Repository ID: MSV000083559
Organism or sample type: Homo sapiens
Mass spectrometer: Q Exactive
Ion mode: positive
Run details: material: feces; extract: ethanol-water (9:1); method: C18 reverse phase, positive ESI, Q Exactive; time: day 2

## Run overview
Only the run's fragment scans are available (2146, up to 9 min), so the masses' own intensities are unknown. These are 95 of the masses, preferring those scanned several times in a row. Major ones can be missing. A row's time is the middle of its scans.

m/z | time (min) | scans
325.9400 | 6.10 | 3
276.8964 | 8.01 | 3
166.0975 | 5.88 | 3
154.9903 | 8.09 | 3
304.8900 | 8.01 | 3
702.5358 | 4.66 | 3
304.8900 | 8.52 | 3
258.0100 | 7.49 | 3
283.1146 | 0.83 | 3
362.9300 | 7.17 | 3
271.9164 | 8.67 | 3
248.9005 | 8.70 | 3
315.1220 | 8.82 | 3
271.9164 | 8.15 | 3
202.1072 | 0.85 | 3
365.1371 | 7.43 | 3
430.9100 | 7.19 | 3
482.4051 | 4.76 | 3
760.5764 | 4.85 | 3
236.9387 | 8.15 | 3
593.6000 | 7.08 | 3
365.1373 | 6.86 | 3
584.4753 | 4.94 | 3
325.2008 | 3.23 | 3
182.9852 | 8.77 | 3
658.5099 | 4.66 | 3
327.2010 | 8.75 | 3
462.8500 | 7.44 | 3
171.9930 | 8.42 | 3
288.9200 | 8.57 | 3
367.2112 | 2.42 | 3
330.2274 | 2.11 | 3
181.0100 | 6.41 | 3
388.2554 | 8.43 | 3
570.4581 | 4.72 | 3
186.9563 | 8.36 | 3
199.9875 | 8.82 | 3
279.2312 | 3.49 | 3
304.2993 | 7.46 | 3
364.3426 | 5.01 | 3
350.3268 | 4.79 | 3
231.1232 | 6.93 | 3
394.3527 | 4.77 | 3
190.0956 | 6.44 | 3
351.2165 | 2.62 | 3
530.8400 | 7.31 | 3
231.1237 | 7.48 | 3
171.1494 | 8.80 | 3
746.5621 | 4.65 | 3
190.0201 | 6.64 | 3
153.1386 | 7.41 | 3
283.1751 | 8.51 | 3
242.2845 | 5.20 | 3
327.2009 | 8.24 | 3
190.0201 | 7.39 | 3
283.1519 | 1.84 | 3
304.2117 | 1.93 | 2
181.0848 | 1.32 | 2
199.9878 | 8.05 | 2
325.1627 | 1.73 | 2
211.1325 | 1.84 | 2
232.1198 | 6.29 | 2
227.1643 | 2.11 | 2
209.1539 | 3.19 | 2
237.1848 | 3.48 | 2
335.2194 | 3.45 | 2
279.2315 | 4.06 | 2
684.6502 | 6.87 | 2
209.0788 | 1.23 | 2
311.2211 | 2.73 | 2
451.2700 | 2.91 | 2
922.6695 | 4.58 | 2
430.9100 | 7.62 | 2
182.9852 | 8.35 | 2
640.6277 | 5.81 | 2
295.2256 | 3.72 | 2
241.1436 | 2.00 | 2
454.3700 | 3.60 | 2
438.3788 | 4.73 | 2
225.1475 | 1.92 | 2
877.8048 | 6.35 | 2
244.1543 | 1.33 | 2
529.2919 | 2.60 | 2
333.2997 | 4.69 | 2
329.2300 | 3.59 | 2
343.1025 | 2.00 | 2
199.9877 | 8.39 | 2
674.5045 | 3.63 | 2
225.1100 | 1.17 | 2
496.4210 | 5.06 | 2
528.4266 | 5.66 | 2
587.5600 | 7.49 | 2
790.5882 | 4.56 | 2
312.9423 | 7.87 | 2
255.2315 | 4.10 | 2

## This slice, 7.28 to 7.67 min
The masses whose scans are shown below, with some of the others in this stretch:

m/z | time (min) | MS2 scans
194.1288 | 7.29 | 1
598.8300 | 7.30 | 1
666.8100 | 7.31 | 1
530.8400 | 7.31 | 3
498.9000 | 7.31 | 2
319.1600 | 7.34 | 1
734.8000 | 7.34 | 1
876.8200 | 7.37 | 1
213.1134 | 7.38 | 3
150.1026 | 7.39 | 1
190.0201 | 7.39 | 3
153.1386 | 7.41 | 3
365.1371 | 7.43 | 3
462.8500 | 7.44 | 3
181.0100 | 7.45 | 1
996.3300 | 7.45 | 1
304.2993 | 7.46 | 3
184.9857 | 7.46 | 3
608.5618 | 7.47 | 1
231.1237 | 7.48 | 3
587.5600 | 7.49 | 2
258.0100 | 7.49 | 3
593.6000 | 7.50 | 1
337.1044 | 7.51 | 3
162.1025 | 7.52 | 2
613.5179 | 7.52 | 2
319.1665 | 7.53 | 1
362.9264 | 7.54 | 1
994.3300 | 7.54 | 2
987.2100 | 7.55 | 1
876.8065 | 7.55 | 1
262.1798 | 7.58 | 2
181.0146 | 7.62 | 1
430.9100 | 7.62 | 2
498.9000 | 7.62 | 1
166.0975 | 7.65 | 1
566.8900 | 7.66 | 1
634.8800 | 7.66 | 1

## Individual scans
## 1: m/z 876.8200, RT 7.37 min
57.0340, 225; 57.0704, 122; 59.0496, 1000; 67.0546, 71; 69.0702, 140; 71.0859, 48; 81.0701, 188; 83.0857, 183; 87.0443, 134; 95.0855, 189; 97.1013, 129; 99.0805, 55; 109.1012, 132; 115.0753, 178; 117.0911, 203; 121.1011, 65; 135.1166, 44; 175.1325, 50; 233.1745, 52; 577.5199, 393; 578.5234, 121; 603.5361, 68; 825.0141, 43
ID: By mass alone: 121.1011 C9H13+, 109.1012 C8H13+, 97.1013 C7H13+, 95.0855 C7H11+, 87.0443 C4H7O2+, 83.0857 C6H11+, 81.0701 C6H9+, 69.0702 C5H9+, 67.0546 C5H7+, 59.0496 C3H7O+, 57.0704 C4H9+, 57.0340 C3H5O+. No formula scored well. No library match.

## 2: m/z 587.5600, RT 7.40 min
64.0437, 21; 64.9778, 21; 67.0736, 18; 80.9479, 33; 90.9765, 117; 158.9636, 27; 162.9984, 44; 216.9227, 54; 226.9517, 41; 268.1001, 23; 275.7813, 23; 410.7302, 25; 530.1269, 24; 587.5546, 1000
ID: Reads as inorganic or metal-containing ion. Estimated probability 0.65.

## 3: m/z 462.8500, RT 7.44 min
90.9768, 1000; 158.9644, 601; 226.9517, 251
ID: Probably not a sample metabolite as such: salt cluster ion, C4H8O10Cl2Na6K+. Estimated probability 0.87.

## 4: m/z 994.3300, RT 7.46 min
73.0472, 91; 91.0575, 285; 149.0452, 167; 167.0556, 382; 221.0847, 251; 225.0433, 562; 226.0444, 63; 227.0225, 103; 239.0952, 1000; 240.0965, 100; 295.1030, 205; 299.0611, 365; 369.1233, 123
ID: Reads as siloxane background ion. Estimated probability 0.95.

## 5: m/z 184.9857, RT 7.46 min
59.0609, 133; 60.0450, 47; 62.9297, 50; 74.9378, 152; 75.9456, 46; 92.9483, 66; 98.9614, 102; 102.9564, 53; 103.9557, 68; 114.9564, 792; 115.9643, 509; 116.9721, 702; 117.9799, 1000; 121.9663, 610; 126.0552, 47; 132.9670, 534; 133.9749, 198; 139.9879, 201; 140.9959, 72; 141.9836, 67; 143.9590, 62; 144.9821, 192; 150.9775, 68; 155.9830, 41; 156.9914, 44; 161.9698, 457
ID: Reads as inorganic or metal-containing ion. Estimated probability 0.80.

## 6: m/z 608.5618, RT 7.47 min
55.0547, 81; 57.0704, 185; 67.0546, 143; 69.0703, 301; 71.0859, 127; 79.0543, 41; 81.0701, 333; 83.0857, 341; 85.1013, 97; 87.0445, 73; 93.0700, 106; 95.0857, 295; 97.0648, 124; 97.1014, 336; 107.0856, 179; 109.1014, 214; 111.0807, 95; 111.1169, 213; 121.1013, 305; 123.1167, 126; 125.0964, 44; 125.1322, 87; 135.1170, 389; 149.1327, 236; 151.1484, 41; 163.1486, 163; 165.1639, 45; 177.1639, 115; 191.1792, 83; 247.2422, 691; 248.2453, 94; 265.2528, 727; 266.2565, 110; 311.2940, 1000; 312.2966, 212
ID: Likely formula C38H70O4 ([M+NH4]+, ion C38H74NO4+). Estimated probability 0.99.
Candidates for C38H70O4 [M+NH4]+, with the chance of each: Polyoxyethylene dioleate, CCCCCCCCC=CCCCCCCCC(=O)OCCOC(=O)CCCCCCCC=CCCCCCCCC, p=21%; 1-[(Z)-octadec-9-enoyl]oxyethyl (Z)-octadec-9-enoate, CCCCCCCCC=CCCCCCCCC(=O)OC(C)OC(=O)CCCCCCCC=CCCCCCCCC, p=17%; not listed, p=62%
Annotated peaks: 55.0547: C4H7+; 57.0704: C4H9+; 67.0546: C5H7+; 69.0703: C5H9+; 71.0859: C5H11+; 79.0543: C6H7+; 81.0701: C6H9+; 83.0857: C6H11+; 85.1013: C6H13+; 87.0445: C4H7O2+; 93.0700: C7H9+; 95.0857: C7H11+; 97.0648: C6H9O+; 97.1014: C7H13+; 107.0856: C8H11+; 109.1014: C8H13+; 111.0807: C7H11O+; 111.1169: C8H15+; 121.1013: C9H13+; 123.1167: C9H15+; 125.0964: C8H13O+; 125.1322: C9H17+; 135.1170: C10H15+; 149.1327: C11H17+; 151.1484: C11H19+; 163.1486: C12H19+; 165.1639: C12H21+; 177.1639: C13H21+; 191.1792: C14H23+; 247.2422: C18H31+; 265.2528: C18H33O+; 311.2940: C20H39O2+

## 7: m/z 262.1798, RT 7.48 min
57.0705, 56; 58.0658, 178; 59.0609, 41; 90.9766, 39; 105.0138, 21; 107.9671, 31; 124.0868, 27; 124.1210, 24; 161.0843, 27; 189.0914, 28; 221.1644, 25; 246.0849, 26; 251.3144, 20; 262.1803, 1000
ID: Tentative composition C16H24NO2+. Estimated probability 0.64.
Candidates for C16H23NO2 [M+H]+, with the chance of each: (2,2,6,6-tetramethylpiperidin-4-yl) benzoate, CC1(C)CC(OC(=O)c2ccccc2)CC(C)(C)N1, p=14%; not listed, p=86%
Annotated peaks: 57.0705: C4H9+; 58.0658: C3H8N+; 161.0843: C10H11NO+•; 189.0914: C12H13O2+ (C4H11N lost); 262.1803: C16H24NO2+ precursor

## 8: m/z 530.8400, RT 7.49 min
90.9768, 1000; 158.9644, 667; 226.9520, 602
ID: Probably not a sample metabolite as such: salt cluster ion, C5H9O12Cl2Na7K+. Estimated probability 0.85.

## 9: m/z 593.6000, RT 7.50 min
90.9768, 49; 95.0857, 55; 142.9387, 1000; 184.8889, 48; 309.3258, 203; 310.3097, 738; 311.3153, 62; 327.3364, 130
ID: Ion formula C38H77N2O2+; adduct and structure open. Estimated probability 1.00. Likely class: Fatty Acyls.
Annotated peaks: 95.0857: C7H11+; 309.3258: C20H41N2+; 310.3097: C20H40NO+; 327.3364: C20H43N2O+

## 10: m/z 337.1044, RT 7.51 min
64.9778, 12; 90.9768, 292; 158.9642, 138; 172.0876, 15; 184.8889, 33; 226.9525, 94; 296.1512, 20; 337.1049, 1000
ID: Ion formula C18H18NaO5+; adduct and structure open. Another ion of the same compound would help confirm this.

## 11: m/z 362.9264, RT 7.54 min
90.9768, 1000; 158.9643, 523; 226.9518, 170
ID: Reads as salt cluster ion. Estimated probability 0.94.

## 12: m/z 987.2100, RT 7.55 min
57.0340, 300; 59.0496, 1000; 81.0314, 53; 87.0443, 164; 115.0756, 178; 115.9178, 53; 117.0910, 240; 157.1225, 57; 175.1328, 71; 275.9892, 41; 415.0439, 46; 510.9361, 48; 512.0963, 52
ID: By mass alone: 157.1225 C9H17O2+, 115.0756 C6H11O2+, 87.0443 C4H7O2+, 59.0496 C3H7O+, 57.0340 C3H5O+. No formula scored well. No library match.

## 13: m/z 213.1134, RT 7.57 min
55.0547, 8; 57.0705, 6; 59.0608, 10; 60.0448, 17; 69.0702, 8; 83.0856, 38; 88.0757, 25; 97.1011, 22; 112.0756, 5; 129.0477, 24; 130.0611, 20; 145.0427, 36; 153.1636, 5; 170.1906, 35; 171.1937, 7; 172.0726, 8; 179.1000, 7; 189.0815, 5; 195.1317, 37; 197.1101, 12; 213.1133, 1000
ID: Tentative composition C12H13N4+. Another ion of the same compound would help confirm this.

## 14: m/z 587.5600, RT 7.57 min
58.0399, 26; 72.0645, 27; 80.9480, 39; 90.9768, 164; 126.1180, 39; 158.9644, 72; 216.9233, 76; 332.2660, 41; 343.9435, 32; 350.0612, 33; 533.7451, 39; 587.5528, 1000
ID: Reads as inorganic or metal-containing ion. Estimated probability 0.65.

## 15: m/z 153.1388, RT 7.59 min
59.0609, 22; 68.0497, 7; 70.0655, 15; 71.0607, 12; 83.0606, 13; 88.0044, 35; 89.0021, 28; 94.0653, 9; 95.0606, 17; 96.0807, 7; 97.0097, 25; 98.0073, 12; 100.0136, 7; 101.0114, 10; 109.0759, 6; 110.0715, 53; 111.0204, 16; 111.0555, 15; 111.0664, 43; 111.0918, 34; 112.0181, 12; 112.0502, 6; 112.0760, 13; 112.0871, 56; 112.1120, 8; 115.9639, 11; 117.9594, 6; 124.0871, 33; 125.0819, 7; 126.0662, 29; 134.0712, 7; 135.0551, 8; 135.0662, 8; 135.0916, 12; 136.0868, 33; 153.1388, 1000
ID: Tentative composition C9H17N2+. This scan alone may not settle the call.

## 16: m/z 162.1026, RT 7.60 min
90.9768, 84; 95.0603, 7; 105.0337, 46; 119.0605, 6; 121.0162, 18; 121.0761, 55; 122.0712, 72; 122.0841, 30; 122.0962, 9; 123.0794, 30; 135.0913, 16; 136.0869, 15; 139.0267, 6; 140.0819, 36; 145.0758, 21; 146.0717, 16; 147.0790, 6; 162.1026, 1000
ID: Ion formula C9H12N3+; adduct and structure open. Estimated probability 0.96.
Annotated peaks: 95.0603: C5H7N2+ (C4H5N lost); 119.0605: C7H7N2+ (C2H5N lost); 121.0761: C7H9N2+ (C2H3N lost); 122.0712: C6H8N3+ (C3H4 lost); 122.0841: C7H10N2+•; 122.0962: C8H12N+ (CN2 lost); 123.0794: C6H9N3+•; 135.0913: C8H11N2+ (HCN lost); 136.0869: C7H10N3+ (C2H2 lost); 145.0758: C9H9N2+ (NH3 lost); 146.0717: C8H8N3+ (CH4 lost); 162.1026: C9H12N3+ precursor

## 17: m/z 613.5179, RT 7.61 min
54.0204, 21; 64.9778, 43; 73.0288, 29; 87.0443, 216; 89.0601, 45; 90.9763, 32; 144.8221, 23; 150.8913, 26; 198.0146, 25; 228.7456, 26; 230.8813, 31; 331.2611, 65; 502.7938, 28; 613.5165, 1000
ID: Elutes with scan 6, and the two masses fit one molecule, C38H70O4, as [M+NH4]+ there and [M+Na]+ here. From this scan alone: Tentative composition C40H69O4+.

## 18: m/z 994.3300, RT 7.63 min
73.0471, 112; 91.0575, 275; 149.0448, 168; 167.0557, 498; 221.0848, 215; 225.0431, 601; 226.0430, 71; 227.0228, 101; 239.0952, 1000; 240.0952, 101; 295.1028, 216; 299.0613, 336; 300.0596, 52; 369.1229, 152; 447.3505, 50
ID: Reads as siloxane background ion. Estimated probability 0.95.

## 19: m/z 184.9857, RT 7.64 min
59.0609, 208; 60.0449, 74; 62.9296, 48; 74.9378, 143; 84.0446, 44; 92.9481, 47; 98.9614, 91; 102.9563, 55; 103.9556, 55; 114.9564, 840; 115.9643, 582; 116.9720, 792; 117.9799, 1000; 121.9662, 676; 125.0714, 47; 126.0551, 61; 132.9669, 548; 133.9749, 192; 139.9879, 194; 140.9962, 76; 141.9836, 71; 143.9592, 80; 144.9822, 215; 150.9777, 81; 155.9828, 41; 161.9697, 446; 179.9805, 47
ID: Reads as inorganic or metal-containing ion. Estimated probability 0.80.

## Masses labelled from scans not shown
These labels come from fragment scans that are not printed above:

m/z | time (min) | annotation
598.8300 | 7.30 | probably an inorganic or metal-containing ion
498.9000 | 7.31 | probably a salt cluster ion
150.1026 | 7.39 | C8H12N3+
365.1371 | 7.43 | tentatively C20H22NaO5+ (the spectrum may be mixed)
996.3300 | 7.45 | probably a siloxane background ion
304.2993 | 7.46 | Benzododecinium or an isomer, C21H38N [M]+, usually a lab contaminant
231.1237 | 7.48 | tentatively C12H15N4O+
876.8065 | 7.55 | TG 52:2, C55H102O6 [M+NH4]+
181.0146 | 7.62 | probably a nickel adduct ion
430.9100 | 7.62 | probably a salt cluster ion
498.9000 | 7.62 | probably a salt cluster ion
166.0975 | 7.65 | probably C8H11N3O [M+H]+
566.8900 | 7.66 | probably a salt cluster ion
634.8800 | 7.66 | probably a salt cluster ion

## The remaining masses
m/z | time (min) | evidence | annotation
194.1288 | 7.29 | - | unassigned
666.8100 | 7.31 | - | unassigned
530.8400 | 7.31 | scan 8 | probably a salt cluster ion
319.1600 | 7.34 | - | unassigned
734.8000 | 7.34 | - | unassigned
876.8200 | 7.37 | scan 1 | unassigned
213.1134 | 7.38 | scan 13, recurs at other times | tentatively C12H13N4+ (perhaps background, or a peak's tail)
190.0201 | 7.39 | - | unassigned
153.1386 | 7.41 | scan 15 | tentatively C9H17N2+
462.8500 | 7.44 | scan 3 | probably a salt cluster ion
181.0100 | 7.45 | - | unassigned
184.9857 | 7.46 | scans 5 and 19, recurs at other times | probably an inorganic or metal-containing ion (perhaps background, or a peak's tail)
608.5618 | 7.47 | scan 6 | probably C38H70O4 [M+NH4]+
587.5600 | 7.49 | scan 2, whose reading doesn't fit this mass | unassigned
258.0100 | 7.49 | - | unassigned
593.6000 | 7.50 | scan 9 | C38H77N2O2+
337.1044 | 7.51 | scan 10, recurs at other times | probably C18H18NaO5+ (perhaps background, or a peak's tail)
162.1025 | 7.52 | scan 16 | C9H12N3+
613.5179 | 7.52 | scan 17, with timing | tentatively C40H69O4+, though it may just be [M+Na]+ of the molecule that gives 608.5618 (C38H70O4)
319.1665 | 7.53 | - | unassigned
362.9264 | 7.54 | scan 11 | probably a salt cluster ion
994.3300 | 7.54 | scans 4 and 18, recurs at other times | probably a siloxane background ion (perhaps background, or a peak's tail)
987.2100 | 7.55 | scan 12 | unassigned
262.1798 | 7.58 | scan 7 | tentatively C16H24NO2+